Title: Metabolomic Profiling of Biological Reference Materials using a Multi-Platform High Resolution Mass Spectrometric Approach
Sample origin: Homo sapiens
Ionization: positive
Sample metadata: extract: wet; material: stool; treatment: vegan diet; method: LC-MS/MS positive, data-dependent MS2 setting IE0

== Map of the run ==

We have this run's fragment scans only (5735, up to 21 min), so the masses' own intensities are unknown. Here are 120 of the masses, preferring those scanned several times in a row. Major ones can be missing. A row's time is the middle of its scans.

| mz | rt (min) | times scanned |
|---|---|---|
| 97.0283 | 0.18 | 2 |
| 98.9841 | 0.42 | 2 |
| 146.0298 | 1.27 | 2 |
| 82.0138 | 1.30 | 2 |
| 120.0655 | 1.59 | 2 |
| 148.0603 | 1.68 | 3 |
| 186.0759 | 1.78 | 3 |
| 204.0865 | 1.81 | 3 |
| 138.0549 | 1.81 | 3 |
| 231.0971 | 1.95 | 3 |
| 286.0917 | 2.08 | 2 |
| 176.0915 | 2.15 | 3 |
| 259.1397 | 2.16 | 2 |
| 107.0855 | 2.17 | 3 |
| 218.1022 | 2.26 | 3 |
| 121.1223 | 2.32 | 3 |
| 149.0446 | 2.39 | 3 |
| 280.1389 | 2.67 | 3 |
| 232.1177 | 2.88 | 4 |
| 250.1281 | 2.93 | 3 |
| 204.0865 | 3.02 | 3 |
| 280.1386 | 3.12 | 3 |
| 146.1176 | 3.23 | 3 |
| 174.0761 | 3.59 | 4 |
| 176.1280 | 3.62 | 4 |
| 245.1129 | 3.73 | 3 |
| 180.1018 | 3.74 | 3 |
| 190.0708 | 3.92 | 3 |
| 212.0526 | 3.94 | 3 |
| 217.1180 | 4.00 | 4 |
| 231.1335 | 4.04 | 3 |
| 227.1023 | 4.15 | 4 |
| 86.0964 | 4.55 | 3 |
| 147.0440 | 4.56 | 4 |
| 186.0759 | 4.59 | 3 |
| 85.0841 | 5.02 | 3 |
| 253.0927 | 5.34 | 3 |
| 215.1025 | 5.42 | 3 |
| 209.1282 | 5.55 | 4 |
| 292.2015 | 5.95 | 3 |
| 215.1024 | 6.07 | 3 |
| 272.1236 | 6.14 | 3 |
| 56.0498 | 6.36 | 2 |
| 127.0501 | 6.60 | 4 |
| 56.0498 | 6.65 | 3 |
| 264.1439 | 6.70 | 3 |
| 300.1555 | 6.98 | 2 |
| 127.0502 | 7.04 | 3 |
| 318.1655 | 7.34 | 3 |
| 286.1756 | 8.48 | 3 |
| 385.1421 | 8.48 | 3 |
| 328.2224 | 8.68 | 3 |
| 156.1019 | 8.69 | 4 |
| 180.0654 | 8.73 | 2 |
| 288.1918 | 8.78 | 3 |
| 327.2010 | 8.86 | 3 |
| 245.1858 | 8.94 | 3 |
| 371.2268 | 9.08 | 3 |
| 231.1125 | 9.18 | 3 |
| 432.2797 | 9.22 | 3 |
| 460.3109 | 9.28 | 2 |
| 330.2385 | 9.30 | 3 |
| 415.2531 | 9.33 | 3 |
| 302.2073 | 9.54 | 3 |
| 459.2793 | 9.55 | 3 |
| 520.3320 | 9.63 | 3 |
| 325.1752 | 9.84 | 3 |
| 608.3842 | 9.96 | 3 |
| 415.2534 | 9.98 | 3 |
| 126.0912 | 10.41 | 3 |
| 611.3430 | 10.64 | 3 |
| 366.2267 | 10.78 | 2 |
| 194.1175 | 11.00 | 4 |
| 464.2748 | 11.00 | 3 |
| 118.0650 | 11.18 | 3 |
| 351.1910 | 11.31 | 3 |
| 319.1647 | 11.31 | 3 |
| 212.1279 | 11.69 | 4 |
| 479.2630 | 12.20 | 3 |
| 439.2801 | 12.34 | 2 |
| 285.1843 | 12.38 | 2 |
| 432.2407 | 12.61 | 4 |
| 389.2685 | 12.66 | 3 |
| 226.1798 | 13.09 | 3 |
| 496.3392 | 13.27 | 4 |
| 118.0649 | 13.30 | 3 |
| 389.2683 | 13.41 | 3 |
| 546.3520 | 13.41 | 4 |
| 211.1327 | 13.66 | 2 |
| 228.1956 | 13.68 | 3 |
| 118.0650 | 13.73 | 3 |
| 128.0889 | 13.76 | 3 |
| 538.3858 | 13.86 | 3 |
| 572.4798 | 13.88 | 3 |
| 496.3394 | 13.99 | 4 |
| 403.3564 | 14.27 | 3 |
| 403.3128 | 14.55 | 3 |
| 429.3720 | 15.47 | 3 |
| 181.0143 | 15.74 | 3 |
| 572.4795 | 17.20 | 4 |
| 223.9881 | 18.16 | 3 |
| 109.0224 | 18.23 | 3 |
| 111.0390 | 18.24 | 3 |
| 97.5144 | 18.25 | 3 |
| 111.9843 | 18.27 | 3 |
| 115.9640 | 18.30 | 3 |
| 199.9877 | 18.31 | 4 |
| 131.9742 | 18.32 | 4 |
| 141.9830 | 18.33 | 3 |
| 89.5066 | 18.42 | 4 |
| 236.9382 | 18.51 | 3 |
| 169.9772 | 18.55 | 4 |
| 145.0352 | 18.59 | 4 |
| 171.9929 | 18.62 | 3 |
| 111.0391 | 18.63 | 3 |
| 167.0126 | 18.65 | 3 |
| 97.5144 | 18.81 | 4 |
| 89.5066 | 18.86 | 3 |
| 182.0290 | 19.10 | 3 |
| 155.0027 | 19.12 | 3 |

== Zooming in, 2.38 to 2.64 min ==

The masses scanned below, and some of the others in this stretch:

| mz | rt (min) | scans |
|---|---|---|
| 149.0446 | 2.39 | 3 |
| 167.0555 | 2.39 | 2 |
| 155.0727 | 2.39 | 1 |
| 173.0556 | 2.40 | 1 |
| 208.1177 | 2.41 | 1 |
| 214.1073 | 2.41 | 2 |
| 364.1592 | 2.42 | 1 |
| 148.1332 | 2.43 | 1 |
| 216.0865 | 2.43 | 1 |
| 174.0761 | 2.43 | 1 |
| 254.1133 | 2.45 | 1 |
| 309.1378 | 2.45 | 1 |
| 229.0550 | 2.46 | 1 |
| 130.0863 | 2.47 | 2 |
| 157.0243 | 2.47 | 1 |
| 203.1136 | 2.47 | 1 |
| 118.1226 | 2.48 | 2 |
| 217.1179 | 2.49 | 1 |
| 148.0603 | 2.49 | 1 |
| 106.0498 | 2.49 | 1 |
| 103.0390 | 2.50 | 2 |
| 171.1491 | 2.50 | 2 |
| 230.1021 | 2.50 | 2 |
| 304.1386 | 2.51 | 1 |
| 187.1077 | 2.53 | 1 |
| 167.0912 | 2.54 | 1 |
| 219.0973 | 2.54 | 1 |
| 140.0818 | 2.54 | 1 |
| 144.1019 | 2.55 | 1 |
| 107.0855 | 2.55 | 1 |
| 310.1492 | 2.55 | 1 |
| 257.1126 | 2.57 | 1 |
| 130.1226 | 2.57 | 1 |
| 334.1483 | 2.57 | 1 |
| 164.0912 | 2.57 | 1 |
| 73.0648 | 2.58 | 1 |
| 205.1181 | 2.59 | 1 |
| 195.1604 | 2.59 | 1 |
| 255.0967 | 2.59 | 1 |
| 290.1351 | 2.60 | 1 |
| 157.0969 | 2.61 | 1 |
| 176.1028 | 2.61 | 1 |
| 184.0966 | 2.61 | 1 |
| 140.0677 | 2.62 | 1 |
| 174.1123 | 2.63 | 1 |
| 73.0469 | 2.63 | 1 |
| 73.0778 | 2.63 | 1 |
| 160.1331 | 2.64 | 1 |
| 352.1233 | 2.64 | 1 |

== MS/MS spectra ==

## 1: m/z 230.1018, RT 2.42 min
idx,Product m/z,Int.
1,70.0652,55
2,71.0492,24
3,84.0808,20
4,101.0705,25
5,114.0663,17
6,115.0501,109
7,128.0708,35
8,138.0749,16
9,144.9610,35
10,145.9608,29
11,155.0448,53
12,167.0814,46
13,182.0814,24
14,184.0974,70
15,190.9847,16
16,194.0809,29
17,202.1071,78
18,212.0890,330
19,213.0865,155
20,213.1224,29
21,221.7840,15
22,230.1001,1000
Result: Precursor loses CO to 202.1071, CH2O2 to 184.0974. Fragments with one fitting formula: 167.0814 C8H11N2O2+, 155.0448 C6H7N2O3+, 128.0708 C6H10NO2+, 101.0705 C4H9N2O+, 70.0652 C4H8N+.

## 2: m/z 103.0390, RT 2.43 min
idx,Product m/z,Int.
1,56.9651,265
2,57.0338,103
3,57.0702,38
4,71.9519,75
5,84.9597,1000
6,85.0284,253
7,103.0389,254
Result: Precursor loses H2O to 85.0284, CH2O2 to 57.0338. Ion C4H7O3+, likely [M+H]+ of C4H6O3; structure open. Some main peaks are unassigned, so the spectrum may be mixed.

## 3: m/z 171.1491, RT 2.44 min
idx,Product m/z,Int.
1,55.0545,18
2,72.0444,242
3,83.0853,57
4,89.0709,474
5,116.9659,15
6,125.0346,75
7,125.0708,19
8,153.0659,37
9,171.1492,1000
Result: Assigned ions: 89.0709 C3H9N2O+, 83.0853 C6H11+, 72.0444 C3H6NO+. Ion C9H19N2O+, likely [M+H]+ of C9H18N2O; structure open.
Structure candidates for C9H18N2O [M+H]+, most likely first:
- 3-Cyclohexyl-1,1-dimethylurea, CN(C)C(=O)NC1CCCCC1: 0.27
- not listed: 0.73

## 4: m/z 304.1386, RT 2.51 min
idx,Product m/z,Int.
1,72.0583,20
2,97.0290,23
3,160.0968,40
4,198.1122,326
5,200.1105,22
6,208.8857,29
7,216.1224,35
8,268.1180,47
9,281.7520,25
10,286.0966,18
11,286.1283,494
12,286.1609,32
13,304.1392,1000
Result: Assigned product ions: 286.1283 C13H20NO6+, 268.1180 C13H18NO5+, 198.1122 C10H16NO3+, 160.0968 C7H14NO3+. Ion formula probably C13H22NO7+.

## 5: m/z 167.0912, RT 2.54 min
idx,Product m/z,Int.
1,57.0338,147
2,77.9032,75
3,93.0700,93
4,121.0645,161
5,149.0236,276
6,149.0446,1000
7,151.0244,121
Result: Ion formula probably C6H15O5+.

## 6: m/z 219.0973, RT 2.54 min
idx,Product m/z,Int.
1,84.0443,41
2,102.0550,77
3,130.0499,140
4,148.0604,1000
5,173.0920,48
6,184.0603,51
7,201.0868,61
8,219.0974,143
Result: [M+H]+ of C8H14N2O5; probably Alanine glutamate, CC(N)C(=O)NC(CCC(=O)O)C(=O)O or a near isomer. Class: Carboxylic acids and derivatives.

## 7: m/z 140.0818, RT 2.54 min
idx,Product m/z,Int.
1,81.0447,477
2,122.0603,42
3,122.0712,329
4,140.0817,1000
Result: Precursor loses H2O to 122.0712. Peaks explained: 122.0712 C6H8N3+, 81.0447 C4H5N2+. [M+H]+ of C6H9N3O, probably 4-Amino-5-hydroxymethyl-2-methylpyrimidine, Cc1ncc(CO)c(=N)[nH]1.
Structure candidates for C6H9N3O [M+H]+, most likely first:
- 4-Amino-5-hydroxymethyl-2-methylpyrimidine, Cc1ncc(CO)c(=N)[nH]1: 0.80
- not listed: 0.20

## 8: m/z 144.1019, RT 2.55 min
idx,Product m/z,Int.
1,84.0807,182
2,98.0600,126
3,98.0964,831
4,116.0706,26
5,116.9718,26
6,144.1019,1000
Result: Peaks explained: 98.0964 C6H12N+, 98.0600 C5H8NO+, 84.0807 C5H10N+. Composition C7H14NO2+; not identified further.

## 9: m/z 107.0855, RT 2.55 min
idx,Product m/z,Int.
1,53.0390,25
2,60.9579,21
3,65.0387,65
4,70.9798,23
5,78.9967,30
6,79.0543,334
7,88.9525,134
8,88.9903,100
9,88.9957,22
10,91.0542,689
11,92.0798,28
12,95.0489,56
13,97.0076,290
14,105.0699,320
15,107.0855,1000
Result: Fragment formulas: 91.0542 C7H7+, 79.0543 C6H7+, 65.0387 C5H5+. Composition C8H11+; not identified further.
Structure candidates for C8H12O [M+H-H2O]+, most likely first:
- 2,5-dimethylcyclohexa-2,4-dien-1-ol, CC1=CC=C(C)C(O)C1: 0.07
- 1,5-dimethylcyclohexa-2,4-dien-1-ol, CC1=CC=CC(C)(O)C1: 0.06
- 1,4-dimethylcyclohexa-2,4-dien-1-ol, CC1=CCC(C)(O)C=C1: 0.05
- not listed: 0.82

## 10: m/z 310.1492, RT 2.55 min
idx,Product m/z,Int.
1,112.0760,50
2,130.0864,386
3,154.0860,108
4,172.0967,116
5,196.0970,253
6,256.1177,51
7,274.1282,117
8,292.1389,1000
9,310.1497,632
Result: Assigned ions: 292.1389 C12H22NO7+, 274.1282 C12H20NO6+, 196.0970 C10H14NO3+, 172.0967 C8H14NO3+, 154.0860 C8H12NO2+, 130.0864 C6H12NO2+. Ion C12H24NO8+, likely [M+H]+ of C12H23NO8; structure open.
Structure candidates for C12H23NO8 [M+H]+, most likely first:
- OCC1NCCC(O)C1OC1OC(CO)C(O)C(O)C1O: 0.10
- OCC1NC(CCC2OC(O)C(O)C(O)C2O)C(O)C1O: 0.04
- not listed: 0.86

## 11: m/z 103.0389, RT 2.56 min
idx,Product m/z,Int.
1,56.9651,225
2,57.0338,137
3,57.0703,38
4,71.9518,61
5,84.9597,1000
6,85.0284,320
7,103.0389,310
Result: Precursor loses H2O to 85.0284, CH2O2 to 57.0338. Fragments: 85.0284 C4H5O2+, 57.0338 C3H5O+. Ion C4H7O3+, likely [M+H]+ of C4H6O3; structure open. Some main peaks are unassigned, so the spectrum may be mixed.

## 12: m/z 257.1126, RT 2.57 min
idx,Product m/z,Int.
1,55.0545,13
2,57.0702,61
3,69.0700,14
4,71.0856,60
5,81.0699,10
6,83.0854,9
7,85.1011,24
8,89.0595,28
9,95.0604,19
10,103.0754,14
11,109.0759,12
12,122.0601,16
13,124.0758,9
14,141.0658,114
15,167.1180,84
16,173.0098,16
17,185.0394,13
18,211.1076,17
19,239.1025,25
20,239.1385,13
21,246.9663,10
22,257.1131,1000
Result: Fragment formulas: 239.1025 C11H15N2O4+, 167.1180 C9H15N2O+, 141.0658 C6H9N2O2+, 89.0595 C4H9O2+, 71.0856 C5H11+, 57.0702 C4H9+. Ion C11H17N2O5+, likely [M+H]+ of C11H16N2O5; structure open.

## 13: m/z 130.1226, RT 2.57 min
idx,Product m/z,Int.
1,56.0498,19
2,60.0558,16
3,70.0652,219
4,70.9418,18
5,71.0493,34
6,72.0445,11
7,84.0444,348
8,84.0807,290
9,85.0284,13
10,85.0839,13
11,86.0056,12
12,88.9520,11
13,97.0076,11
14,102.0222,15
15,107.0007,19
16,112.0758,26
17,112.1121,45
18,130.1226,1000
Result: Precursor loses H2O to 112.1121, C2H6O to 84.0807. Ion C7H16NO+, likely [M+H]+ of C7H15NO; structure open. This scan alone may not settle the call.

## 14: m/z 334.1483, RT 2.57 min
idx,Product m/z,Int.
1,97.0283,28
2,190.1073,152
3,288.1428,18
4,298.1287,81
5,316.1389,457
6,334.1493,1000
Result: Precursor loses H2O to 316.1389. Ion formula probably C13H21N5NaO4+. Another ion of the same compound would help confirm this.

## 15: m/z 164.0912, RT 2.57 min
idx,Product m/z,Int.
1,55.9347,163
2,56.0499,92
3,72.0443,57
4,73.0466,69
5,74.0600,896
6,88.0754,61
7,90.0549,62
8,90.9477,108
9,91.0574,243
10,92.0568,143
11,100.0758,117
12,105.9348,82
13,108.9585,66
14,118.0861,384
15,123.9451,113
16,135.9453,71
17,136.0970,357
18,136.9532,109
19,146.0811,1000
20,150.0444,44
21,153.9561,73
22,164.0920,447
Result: Fragment formulas: 146.0811 C6H12NO3+, 136.0970 C5H14NO3+, 118.0861 C5H12NO2+, 100.0758 C5H10NO+, 74.0600 C3H8NO+, 56.0499 C3H6N+. Ion C6H14NO4+, likely [M+H]+ of C6H13NO4; structure open.
Structure candidates for C6H13NO4 [M+H]+, most likely first:
- N-(2,3-dihydroxypropyl)-N-(2-hydroxyethyl)formamide, O=CN(CCO)CC(O)CO: 0.28
- not listed: 0.72

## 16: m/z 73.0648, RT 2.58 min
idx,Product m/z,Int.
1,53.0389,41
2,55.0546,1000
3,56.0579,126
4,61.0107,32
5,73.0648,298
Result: Precursor loses H2O to 55.0546. Ion C4H9O+, likely [M+H]+ of C4H8O; structure open. Class: Organooxygen compounds.
Structure candidates for C4H8O [M+H]+, most likely first:
- 2-methylpropanal, CC(C)C=O: 0.17
- Butanal, CCCC=O: 0.11
- Butanone, CCC(C)=O: 0.10
- not listed: 0.62

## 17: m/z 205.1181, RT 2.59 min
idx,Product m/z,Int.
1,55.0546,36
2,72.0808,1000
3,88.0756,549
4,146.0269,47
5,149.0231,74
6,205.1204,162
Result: Assigned ions: 88.0756 C4H10NO+, 72.0808 C4H10N+. Ion C8H17N2O4+, likely [M+H]+ of C8H16N2O4; structure open. Class: Carboxylic acids and derivatives.

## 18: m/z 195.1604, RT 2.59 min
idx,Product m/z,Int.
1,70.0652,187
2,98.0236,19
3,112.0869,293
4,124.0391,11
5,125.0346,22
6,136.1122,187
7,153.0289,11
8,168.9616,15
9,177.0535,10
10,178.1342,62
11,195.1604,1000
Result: Fragment formulas: 136.1122 C9H14N+, 112.0869 C5H10N3+, 70.0652 C4H8N+. Ion C10H19N4+, likely [M+H]+ of C10H18N4; structure open.

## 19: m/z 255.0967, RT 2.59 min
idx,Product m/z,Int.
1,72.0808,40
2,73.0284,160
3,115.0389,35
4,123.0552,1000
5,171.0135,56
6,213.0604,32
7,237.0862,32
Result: Peaks explained: 123.0552 C6H7N2O+, 73.0284 C3H5O2+. Nicotinamide riboside, NC(=O)c1ccc[n+](C2OC(CO)C(O)C2O)c1; C11H15N2O5, [M]+. No standard was run.
Structure candidates for C11H15N2O5 [M]+, most likely first:
- Nicotinamide riboside, NC(=O)c1ccc[n+](C2OC(CO)C(O)C2O)c1: 0.91
- not listed: 0.09

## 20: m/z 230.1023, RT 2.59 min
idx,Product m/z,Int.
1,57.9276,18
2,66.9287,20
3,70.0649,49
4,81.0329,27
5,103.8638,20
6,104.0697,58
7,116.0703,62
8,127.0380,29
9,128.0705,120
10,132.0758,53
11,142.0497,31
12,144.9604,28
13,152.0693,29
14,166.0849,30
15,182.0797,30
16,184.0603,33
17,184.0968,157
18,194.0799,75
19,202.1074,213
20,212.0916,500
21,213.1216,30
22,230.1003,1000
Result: Precursor loses H2O to 212.0916, CO to 202.1074, CH2O2 to 184.0968. Ranked ion formulas (unconfirmed): C10H16NO5+ 0.94. The first would be C10H15NO5 as [M+H]+. Under C10H16NO5+: fragments: 212.0916 C10H14NO4+, 202.1074 C9H16NO4+, 184.0968 C9H14NO3+, 128.0705 C6H10NO2+.

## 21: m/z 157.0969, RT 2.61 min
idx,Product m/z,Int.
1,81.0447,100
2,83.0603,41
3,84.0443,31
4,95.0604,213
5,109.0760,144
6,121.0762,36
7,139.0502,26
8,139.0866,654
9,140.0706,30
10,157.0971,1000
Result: Ion C7H13N2O2+, likely [M+H]+ of C7H12N2O2; structure open.

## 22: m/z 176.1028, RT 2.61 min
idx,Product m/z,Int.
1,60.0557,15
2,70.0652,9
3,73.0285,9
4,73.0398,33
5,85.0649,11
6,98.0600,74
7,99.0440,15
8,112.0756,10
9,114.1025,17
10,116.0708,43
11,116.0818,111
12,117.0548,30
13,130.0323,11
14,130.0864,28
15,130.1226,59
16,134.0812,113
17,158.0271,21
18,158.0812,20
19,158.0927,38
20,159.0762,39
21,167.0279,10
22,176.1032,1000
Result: Fragment formulas: 134.0812 C5H12NO3+, 116.0818 C4H10N3O+, 98.0600 C5H8NO+. Ion C6H14N3O3+, likely [M+H]+ of C6H13N3O3; structure open.
Structure candidates for C6H13N3O3 [M+H]+, most likely first:
- N=C(N)NCCC(O)CC(=O)O (in silico): 0.15
- not listed: 0.85

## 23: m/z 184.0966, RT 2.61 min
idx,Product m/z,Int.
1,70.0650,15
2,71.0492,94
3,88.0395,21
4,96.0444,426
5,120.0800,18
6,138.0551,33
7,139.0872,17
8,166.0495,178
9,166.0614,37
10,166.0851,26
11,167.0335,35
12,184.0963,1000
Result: Fragments: 138.0551 C7H8NO2+, 120.0800 C8H10N+, 96.0444 C5H6NO+, 88.0395 C3H6NO2+, 71.0492 C4H7O+. Composition C9H14NO3+; not identified further.

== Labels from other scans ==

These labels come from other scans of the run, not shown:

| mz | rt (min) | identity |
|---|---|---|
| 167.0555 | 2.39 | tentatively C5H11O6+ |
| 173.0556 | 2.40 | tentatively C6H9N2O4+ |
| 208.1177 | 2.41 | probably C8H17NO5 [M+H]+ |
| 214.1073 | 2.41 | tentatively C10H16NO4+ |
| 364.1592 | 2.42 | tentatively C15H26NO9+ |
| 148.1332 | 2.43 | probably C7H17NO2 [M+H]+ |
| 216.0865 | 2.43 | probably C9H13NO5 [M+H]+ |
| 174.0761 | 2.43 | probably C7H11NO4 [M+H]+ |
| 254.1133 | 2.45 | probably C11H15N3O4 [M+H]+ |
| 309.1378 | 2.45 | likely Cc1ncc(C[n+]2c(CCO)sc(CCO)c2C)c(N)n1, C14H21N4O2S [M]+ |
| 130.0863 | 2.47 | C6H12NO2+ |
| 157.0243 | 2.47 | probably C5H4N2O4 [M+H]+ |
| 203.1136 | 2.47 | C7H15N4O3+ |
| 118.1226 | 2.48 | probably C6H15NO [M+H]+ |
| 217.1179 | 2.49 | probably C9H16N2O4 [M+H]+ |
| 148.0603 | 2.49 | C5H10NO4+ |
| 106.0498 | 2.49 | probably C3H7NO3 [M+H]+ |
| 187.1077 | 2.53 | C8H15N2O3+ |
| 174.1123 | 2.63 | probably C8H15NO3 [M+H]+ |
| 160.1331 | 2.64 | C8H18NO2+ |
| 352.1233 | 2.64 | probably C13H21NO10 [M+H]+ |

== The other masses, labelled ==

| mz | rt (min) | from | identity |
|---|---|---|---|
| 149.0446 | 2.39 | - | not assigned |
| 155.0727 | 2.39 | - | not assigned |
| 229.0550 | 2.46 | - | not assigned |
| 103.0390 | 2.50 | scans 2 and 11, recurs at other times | probably C4H6O3 [M+H]+ (the spectrum may be mixed) (perhaps background, or a peak's tail) |
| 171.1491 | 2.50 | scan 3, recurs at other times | probably C9H18N2O [M+H]+ (perhaps background, or a peak's tail) |
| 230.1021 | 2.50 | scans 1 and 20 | not assigned |
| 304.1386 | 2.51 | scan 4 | tentatively C13H22NO7+ |
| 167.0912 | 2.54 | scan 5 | tentatively C6H15O5+ |
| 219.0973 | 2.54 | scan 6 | likely Alanine glutamate or an isomer, C8H14N2O5 [M+H]+ |
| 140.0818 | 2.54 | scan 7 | likely 4-Amino-5-hydroxymethyl-2-methylpyrimidine, C6H9N3O [M+H]+ |
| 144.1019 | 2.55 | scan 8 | C7H14NO2+ |
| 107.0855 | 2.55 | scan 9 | C8H11+ |
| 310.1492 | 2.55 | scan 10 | probably C12H23NO8 [M+H]+ |
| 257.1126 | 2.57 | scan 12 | probably C11H16N2O5 [M+H]+ |
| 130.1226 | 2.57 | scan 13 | probably C7H15NO [M+H]+ |
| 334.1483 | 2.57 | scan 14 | tentatively C13H21N5NaO4+ |
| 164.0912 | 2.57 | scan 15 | probably C6H13NO4 [M+H]+ |
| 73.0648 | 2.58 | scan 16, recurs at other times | probably C4H8O [M+H]+ (perhaps background, or a peak's tail) |
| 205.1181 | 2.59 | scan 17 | probably C8H16N2O4 [M+H]+ |
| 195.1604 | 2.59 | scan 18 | probably C10H18N4 [M+H]+ |
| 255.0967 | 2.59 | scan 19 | Nicotinamide riboside, C11H15N2O5 [M]+ |
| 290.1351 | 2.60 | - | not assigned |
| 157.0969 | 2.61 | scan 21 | probably C7H12N2O2 [M+H]+ |
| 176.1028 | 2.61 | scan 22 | probably C6H13N3O3 [M+H]+ |
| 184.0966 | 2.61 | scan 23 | C9H14NO3+ |
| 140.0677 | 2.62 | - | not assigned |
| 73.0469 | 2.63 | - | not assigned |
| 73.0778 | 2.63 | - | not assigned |